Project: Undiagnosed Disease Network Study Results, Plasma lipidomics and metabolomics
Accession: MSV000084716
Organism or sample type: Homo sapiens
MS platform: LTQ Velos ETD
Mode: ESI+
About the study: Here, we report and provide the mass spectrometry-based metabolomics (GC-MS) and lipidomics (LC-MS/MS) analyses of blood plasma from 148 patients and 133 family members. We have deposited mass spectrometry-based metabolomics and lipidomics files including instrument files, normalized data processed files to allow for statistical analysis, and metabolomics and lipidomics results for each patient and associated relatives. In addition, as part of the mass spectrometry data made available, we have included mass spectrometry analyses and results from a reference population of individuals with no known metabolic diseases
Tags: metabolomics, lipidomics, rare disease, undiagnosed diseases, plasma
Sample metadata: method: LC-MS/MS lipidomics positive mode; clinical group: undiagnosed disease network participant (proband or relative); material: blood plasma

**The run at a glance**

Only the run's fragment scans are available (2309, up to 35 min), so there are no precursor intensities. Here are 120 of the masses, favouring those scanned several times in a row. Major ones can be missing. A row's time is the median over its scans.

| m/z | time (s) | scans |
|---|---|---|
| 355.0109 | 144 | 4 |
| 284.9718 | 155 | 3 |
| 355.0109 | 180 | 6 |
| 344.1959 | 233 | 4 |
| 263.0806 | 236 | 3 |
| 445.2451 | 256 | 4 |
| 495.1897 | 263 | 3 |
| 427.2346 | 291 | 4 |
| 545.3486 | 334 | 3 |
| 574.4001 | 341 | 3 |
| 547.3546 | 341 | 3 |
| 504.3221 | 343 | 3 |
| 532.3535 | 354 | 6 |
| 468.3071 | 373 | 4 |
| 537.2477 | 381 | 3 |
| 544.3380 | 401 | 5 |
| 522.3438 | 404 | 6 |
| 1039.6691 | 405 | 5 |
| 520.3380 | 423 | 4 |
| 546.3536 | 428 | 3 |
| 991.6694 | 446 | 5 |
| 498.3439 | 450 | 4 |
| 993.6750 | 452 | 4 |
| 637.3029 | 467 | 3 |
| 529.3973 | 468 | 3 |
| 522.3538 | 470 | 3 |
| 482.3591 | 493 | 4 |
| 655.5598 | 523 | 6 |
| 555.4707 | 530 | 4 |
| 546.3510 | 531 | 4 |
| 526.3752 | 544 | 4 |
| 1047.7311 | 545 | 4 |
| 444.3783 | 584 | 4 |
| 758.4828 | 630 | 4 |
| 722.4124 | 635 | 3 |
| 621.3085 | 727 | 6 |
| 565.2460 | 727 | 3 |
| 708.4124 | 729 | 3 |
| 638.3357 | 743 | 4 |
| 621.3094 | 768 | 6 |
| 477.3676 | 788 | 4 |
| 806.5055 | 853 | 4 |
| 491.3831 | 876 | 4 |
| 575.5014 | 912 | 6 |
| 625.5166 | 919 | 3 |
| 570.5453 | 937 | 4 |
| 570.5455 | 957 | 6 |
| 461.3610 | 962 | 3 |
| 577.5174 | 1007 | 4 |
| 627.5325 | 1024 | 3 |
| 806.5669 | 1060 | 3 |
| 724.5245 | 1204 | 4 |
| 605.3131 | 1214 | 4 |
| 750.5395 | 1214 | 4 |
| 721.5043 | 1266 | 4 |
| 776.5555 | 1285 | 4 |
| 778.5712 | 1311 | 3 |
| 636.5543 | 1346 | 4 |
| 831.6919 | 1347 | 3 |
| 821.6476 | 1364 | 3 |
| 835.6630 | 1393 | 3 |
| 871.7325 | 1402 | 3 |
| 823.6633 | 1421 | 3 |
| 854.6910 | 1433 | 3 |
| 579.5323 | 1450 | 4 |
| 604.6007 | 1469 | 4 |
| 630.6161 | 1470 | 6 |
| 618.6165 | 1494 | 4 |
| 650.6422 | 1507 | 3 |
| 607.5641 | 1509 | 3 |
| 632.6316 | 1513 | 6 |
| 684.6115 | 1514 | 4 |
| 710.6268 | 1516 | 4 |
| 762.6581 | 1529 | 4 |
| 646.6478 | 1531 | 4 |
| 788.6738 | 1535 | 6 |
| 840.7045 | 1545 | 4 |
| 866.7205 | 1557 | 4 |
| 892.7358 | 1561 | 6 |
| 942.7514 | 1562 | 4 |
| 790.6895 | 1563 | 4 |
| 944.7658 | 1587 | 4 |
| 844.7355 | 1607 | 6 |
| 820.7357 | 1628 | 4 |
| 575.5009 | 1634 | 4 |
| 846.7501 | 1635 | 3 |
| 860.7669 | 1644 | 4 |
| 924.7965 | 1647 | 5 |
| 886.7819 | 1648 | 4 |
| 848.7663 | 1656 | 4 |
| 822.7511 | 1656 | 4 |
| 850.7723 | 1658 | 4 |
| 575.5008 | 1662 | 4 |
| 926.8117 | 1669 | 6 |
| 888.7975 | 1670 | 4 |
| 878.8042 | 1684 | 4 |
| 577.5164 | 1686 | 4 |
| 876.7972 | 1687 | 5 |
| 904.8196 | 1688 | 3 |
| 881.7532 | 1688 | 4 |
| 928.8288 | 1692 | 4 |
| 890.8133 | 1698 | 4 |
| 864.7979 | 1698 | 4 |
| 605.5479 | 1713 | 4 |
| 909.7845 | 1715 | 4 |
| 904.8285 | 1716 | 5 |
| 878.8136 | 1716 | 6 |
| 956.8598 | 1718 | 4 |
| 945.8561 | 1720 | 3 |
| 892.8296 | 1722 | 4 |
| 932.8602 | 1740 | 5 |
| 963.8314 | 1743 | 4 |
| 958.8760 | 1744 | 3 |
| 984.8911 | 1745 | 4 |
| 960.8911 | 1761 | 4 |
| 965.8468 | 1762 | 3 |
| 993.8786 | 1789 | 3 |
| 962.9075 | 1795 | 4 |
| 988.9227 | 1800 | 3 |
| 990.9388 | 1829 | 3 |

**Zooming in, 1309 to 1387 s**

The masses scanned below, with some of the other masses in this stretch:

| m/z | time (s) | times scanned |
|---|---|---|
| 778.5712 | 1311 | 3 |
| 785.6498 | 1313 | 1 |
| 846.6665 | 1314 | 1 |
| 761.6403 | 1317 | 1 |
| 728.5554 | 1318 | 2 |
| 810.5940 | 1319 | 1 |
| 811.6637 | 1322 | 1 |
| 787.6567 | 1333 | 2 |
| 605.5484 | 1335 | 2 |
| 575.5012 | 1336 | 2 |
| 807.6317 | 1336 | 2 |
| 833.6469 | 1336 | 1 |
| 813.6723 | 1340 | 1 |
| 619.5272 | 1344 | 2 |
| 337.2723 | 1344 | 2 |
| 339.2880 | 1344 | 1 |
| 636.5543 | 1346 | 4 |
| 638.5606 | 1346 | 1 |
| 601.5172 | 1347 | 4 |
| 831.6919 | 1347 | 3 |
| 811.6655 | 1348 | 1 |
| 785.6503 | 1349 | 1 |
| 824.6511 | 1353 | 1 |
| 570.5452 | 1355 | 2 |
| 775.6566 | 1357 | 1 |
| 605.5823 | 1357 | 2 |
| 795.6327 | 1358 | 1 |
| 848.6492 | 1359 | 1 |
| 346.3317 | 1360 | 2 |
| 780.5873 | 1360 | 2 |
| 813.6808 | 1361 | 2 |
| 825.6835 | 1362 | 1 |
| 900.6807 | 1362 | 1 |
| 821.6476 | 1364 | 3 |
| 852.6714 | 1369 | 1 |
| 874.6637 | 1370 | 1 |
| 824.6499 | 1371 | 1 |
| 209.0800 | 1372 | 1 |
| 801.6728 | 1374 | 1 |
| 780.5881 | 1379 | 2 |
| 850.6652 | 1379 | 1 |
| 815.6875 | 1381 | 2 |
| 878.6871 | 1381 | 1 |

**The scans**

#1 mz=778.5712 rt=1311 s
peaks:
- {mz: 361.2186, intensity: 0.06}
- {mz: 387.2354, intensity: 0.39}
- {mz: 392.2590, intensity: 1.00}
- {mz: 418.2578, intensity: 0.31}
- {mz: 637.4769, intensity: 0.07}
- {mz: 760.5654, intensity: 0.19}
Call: The ion is C45H81NO7P+. This scan alone may not settle the call. Estimated probability 0.93.

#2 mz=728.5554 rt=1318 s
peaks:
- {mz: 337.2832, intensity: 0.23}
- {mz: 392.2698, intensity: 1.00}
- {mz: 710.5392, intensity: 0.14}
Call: The ion is C41H79NO7P+. Estimated probability 0.95. Class: Glycerophospholipids. This scan alone may not settle the call.

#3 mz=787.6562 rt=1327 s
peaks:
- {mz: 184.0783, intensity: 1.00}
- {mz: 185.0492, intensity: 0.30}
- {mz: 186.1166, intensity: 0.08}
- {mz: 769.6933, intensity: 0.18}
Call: Best ion formula, uncertain: C45H90N2O6P+. The selected precursor is its M+2 isotope peak.

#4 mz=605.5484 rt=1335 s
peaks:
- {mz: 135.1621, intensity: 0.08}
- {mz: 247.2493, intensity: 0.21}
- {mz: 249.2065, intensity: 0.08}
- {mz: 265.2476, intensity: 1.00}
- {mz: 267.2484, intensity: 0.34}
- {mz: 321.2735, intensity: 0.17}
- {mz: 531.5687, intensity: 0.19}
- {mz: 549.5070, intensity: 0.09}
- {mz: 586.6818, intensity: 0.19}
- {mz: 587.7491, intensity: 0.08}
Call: Best ion formula, uncertain: C39H73O4+.

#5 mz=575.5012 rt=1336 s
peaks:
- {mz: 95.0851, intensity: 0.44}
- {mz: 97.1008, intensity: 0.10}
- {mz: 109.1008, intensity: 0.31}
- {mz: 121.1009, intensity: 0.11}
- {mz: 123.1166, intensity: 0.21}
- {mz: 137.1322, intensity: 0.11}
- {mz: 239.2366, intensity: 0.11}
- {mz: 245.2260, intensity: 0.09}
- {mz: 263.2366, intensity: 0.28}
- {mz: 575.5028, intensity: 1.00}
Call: Peaks explained: 263.2366 C18H31O+, 109.1008 C8H13+, 95.0851 C7H11+. The ion is C37H67O4+. Estimated probability 0.99.

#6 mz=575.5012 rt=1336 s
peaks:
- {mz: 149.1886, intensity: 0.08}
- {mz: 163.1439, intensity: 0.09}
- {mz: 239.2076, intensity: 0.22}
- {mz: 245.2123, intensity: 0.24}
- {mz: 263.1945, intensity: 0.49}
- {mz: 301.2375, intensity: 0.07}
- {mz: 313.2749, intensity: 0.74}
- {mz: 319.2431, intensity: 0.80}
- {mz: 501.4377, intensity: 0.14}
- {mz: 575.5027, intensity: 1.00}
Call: Best ion formula, uncertain: C37H67O4+. This scan alone may not settle the call.

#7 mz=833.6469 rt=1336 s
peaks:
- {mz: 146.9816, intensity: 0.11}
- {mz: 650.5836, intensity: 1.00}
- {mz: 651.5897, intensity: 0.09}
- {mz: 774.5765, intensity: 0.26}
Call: Assigned product ions: 774.5765 C44H82NNaO6P+, 146.9816 C2H5NaO4P+. C47H91N2NaO6P+; most likely C47H91N2O6P as [M+Na]+. No structure assigned. Estimated probability 1.00. Class: Sphingolipids.

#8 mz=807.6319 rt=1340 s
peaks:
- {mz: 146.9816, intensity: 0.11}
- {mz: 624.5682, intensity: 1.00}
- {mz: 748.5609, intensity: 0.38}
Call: Tentatively the lipid SM 40:2;O2 (C45H89N2O6P, [M+Na]+). Estimated probability 0.51.

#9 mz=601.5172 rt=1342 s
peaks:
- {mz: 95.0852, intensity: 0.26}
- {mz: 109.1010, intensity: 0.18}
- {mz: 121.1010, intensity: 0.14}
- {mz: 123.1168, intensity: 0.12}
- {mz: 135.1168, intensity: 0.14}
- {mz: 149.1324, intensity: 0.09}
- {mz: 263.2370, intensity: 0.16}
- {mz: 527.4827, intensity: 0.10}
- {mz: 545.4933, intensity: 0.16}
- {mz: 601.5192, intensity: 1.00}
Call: Best ion formula, uncertain: C39H69O4+. Estimated probability 0.85.

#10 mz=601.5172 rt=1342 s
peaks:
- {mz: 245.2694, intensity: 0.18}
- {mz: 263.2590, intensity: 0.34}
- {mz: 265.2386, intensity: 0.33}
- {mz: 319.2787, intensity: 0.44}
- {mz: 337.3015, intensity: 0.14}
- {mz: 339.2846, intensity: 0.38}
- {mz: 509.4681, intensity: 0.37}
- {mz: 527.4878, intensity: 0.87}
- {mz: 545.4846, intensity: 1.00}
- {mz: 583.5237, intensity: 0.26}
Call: Best ion formula, uncertain: C39H69O4+. Much of the strong signal is not assigned to this ion.

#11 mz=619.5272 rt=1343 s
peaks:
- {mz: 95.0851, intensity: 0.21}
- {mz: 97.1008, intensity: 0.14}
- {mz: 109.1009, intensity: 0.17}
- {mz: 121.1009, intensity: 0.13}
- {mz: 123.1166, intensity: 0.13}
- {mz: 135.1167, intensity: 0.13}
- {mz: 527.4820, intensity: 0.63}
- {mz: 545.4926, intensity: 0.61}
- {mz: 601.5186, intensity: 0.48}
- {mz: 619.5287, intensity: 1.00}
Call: Fragments: 601.5186 C39H69O4+, 545.4926 C36H65O3+, 527.4820 C36H63O2+. C39H71O5+; most likely C39H70O5 as [M+H]+. No structure assigned. Estimated probability 0.85.

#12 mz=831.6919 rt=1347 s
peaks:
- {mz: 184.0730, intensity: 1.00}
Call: Best ion formula, uncertain: C47H96N2O7P+. Estimated probability 0.60.

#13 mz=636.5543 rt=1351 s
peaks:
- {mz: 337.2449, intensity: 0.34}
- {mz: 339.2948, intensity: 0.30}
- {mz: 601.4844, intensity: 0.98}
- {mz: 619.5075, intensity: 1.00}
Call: Appears at about the same time as scan 11, and together they fit one molecule, C39H70O5, as [M+H]+ there and [M+NH4]+ here. That would make the ion C39H74NO5+.

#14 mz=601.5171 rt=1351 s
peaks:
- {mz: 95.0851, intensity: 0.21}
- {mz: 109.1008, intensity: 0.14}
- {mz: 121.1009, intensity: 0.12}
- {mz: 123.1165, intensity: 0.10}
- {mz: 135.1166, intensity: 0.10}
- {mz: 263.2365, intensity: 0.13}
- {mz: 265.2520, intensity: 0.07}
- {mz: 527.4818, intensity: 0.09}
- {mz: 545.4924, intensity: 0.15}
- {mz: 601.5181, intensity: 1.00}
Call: Fragments: 545.4924 C36H65O3+, 263.2365 C18H31O+, 135.1166 C10H15+, 121.1009 C9H13+, 109.1008 C8H13+, 95.0851 C7H11+. Best ion formula, uncertain: C39H69O4+. Estimated probability 0.85.

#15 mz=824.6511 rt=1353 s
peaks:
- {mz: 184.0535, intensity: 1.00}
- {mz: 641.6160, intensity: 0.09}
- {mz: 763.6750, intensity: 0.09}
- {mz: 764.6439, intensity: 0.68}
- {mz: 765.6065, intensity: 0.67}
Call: Best ion formula, uncertain: C48H91NO7P+. This scan alone may not settle the call.

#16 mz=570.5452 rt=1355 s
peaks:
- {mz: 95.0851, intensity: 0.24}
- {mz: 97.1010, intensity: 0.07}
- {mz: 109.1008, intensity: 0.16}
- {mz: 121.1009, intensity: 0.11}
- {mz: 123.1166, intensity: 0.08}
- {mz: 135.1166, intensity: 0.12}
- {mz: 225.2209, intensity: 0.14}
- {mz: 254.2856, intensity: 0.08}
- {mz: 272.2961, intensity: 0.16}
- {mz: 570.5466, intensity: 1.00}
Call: Best ion formula, uncertain: C35H72NO4+. This scan alone may not settle the call. Estimated probability 0.67.

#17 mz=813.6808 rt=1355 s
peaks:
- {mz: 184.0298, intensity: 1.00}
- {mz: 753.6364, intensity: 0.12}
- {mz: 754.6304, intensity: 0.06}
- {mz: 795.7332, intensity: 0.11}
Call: Tentatively the lipid SM 42:2;O2 (C47H93N2O6P, [M+H]+). This scan alone may not settle the call. Estimated probability 0.65.

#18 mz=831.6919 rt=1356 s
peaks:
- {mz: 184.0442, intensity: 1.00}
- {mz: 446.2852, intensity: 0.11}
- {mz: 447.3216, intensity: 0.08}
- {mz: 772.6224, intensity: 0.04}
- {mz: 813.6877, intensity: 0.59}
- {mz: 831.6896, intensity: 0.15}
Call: Best ion formula, uncertain: C47H96N2O7P+. Another ion of the same compound would help confirm this.

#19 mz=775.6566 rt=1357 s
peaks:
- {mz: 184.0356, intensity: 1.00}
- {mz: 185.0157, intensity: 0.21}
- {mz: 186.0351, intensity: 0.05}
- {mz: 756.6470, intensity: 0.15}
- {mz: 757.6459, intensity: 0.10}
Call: Tentatively the lipid PE-Cer 42:1;O2 (C44H89N2O6P, [M+H]+). The selected precursor is its M+2 isotope peak. Estimated probability 0.58.

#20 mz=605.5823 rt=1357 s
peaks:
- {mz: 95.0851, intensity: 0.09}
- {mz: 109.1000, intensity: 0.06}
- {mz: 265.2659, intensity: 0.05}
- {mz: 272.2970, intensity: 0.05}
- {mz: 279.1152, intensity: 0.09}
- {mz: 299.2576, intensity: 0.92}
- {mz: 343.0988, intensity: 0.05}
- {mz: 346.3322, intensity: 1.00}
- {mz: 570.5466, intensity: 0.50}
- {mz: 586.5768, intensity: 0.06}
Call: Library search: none. Formula: undetermined. Mass differences fit H2O + NH3 to 570.5466. By mass alone: 95.0851 C7H11+.

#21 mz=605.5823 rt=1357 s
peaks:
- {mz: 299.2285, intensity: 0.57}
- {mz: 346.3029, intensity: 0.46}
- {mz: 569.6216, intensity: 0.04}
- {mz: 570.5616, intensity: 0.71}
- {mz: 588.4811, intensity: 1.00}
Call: Likely inorganic or metal-containing ion. This scan alone may not settle the call. Estimated probability 0.78.

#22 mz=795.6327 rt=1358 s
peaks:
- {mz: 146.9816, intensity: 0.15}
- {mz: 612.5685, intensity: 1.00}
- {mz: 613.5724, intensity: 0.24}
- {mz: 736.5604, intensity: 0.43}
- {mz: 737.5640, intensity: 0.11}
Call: C44H89N2NaO6P+; most likely C44H89N2O6P as [M+Na]+. No structure assigned. Estimated probability 0.78. Class: Sphingolipids.

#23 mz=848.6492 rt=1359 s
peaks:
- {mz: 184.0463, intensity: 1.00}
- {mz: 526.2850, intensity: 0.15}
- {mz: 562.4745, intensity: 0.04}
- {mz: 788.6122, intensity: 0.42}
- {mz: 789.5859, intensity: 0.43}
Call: Best ion formula, uncertain: C50H91NO7P+. This scan alone may not settle the call.

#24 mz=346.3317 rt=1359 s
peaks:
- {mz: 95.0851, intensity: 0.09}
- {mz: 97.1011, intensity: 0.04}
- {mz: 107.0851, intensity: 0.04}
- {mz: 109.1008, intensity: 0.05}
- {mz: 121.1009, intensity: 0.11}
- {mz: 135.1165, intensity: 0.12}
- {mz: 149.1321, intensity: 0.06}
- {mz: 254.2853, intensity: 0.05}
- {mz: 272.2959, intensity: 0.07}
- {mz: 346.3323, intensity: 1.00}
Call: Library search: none. Candidate ion formulas, none certain: C20H44NO3+ 0.23. By mass alone: 135.1165 C10H15+, 121.1009 C9H13+, 109.1008 C8H13+, 97.1011 C7H13+, 95.0851 C7H11+.

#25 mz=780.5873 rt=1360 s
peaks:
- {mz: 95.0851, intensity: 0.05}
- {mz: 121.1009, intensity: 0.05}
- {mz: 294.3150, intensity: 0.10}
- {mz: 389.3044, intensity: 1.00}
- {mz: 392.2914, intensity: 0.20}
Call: Assigned ions: 392.2914 C20H43NO4P+, 389.3044 C25H41O3+, 294.3150 C20H40N+, 95.0851 C7H11+. The ion is C45H83NO7P+. Estimated probability 1.00.

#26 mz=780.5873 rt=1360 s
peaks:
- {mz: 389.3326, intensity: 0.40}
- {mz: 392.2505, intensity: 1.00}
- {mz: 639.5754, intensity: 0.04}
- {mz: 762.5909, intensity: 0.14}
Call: C45H83NO7P+; most likely C45H82NO7P as [M+H]+. No structure assigned. Estimated probability 0.84. Class: Glycerophospholipids. This scan alone may not settle the call.

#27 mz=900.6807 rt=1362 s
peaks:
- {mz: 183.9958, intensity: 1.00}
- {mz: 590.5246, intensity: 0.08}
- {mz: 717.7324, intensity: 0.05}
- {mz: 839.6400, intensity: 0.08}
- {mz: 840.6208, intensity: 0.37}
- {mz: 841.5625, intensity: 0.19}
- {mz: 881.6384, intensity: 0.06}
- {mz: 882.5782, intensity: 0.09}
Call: Best ion formula, uncertain: C54H95NO7P+. This scan alone may not settle the call.

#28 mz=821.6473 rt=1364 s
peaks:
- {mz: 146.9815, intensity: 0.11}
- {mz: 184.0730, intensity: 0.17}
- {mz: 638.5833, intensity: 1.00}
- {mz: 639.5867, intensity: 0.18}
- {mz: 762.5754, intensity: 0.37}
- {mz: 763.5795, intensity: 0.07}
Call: Peaks explained: 762.5754 C43H82NNaO6P+, 146.9815 C2H5NaO4P+. C46H91N2NaO6P+; most likely C46H91N2O6P as [M+Na]+. No structure assigned. Estimated probability 0.99.

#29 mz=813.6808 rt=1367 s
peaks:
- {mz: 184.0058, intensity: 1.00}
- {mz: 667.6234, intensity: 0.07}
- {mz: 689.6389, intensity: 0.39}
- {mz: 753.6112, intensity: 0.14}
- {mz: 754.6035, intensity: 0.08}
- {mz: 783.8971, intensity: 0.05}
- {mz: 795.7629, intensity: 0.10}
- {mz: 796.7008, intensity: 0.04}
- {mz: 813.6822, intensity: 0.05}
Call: The ion is C47H94N2O6P+. This scan alone may not settle the call.

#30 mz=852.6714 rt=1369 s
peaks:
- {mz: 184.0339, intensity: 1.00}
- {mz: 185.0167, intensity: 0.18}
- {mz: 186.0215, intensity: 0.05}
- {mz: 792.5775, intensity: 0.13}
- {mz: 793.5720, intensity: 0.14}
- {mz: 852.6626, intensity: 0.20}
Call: Best ion formula, uncertain: C50H93NO7P+. The selected precursor is its M+2 isotope peak.

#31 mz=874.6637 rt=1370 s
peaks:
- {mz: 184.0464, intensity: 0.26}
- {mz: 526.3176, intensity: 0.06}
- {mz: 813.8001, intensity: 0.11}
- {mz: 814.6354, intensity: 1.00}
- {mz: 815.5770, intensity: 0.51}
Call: Best ion formula, uncertain: C52H93NO7P+. This scan alone may not settle the call. Much of the strong signal is not assigned to this ion.

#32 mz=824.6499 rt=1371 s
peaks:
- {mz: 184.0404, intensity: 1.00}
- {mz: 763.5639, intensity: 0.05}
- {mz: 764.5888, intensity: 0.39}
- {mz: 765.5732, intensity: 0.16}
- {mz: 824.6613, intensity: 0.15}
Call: Best ion formula, uncertain: C48H91NO7P+. This scan alone may not settle the call.

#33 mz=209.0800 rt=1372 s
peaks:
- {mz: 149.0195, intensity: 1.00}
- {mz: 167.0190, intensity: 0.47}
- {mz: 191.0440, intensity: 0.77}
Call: Best ion formula, uncertain: C11H13O4+. Much of the strong signal is not assigned to this ion.

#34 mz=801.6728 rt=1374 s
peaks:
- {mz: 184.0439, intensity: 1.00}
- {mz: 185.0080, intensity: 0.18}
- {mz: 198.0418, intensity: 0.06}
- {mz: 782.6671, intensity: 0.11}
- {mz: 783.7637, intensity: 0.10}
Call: Tentatively the lipid SM 41:2;O2 (C46H91N2O6P, [M+H]+). The selected precursor is its M+2 isotope peak. Estimated probability 0.54.

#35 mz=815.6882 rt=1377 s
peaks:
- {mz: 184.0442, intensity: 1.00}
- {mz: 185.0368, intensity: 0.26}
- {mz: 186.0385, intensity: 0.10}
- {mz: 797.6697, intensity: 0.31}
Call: Likely the lipid SM 42:2;O2 (C47H93N2O6P, [M+H]+). The selected precursor is its M+2 isotope peak. Estimated probability 0.83.

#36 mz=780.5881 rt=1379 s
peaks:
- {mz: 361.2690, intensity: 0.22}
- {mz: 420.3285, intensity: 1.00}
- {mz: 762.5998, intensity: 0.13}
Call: Best ion formula, uncertain: C45H83NO7P+. This scan alone may not settle the call.

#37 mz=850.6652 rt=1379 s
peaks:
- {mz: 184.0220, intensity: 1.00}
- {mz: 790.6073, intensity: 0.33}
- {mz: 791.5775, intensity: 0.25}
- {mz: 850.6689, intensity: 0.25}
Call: Best ion formula, uncertain: C50H93NO7P+. This scan alone may not settle the call. Much of the strong signal is not assigned to this ion.

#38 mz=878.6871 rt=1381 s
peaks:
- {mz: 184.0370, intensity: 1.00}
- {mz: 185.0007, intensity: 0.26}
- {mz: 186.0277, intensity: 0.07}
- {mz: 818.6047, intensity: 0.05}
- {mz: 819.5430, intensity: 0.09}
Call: Tentatively the lipid PC O-44:6 (C52H94NO7P, [M+H]+). The selected precursor is its M+2 isotope peak. Estimated probability 0.52.

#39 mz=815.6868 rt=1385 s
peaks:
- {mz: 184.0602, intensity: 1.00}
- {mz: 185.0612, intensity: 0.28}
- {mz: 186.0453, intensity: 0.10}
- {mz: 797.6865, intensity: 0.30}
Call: Best ion formula, uncertain: C47H94N2O6P+. The selected precursor is its M+2 isotope peak.

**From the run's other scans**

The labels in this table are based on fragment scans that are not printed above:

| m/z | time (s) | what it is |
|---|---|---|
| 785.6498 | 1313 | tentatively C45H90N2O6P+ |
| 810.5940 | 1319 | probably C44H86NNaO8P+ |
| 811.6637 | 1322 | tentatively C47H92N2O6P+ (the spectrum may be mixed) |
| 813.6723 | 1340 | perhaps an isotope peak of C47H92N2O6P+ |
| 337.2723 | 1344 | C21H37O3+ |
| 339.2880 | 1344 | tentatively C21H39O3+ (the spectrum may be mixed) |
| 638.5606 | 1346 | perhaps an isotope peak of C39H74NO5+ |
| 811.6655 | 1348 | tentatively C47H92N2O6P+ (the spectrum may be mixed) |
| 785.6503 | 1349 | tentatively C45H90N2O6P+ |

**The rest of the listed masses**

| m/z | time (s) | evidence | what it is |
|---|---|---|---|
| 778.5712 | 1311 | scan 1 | probably C45H81NO7P+ |
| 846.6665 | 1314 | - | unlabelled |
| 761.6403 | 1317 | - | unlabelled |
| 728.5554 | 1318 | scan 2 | probably C41H79NO7P+ |
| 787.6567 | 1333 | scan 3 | perhaps an isotope peak of C45H90N2O6P+ |
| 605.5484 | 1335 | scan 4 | tentatively C39H73O4+ |
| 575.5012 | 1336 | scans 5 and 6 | C37H67O4+ |
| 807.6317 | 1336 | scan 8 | tentatively SM 40:2;O2, C45H89N2O6P [M+Na]+ |
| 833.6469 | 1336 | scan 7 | probably C47H91N2O6P [M+Na]+ |
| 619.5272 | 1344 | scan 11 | probably C39H70O5 [M+H]+ |
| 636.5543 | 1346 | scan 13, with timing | probably [M+NH4]+ of the molecule that gives 619.5272 (C39H70O5) |
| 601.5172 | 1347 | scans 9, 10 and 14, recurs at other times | tentatively C39H69O4+ (perhaps background, or a peak's tail) |
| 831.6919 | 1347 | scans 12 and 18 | tentatively C47H96N2O7P+ |
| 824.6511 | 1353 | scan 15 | tentatively C48H91NO7P+ |
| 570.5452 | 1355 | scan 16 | tentatively C35H72NO4+ |
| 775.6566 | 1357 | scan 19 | perhaps an isotope peak of C44H90N2O6P+ |
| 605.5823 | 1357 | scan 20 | unlabelled |
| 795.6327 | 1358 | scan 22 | probably C44H89N2O6P [M+Na]+ |
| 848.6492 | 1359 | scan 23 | tentatively C50H91NO7P+ |
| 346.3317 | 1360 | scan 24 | unlabelled |
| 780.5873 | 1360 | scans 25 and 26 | probably C45H82NO7P [M+H]+ |
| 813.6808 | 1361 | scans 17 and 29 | tentatively SM 42:2;O2, C47H93N2O6P [M+H]+ |
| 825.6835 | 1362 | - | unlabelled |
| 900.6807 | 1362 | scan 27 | tentatively C54H95NO7P+ |
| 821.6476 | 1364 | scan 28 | probably C46H91N2O6P [M+Na]+ |
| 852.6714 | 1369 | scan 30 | perhaps an isotope peak of C50H93NO7P+ |
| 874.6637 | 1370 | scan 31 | tentatively C52H93NO7P+ (the spectrum may be mixed) |
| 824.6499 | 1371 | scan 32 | tentatively C48H91NO7P+ |
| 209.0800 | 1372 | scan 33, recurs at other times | tentatively C11H13O4+ (the spectrum may be mixed) (perhaps background, or a peak's tail) |
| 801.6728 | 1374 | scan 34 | perhaps an isotope peak of C46H92N2O6P+ |
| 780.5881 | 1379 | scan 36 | tentatively C45H83NO7P+ |
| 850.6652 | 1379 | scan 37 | tentatively C50H93NO7P+ (the spectrum may be mixed) |
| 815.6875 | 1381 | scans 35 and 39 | perhaps an isotope peak of C47H94N2O6P+ |
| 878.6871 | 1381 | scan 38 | perhaps an isotope peak of C52H95NO7P+ |

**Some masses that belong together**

- At 1344 s, 2 masses probably come from one molecule, C39H70O5: 619.5272 [M+H]+ and 636.5543 [M+NH4]+.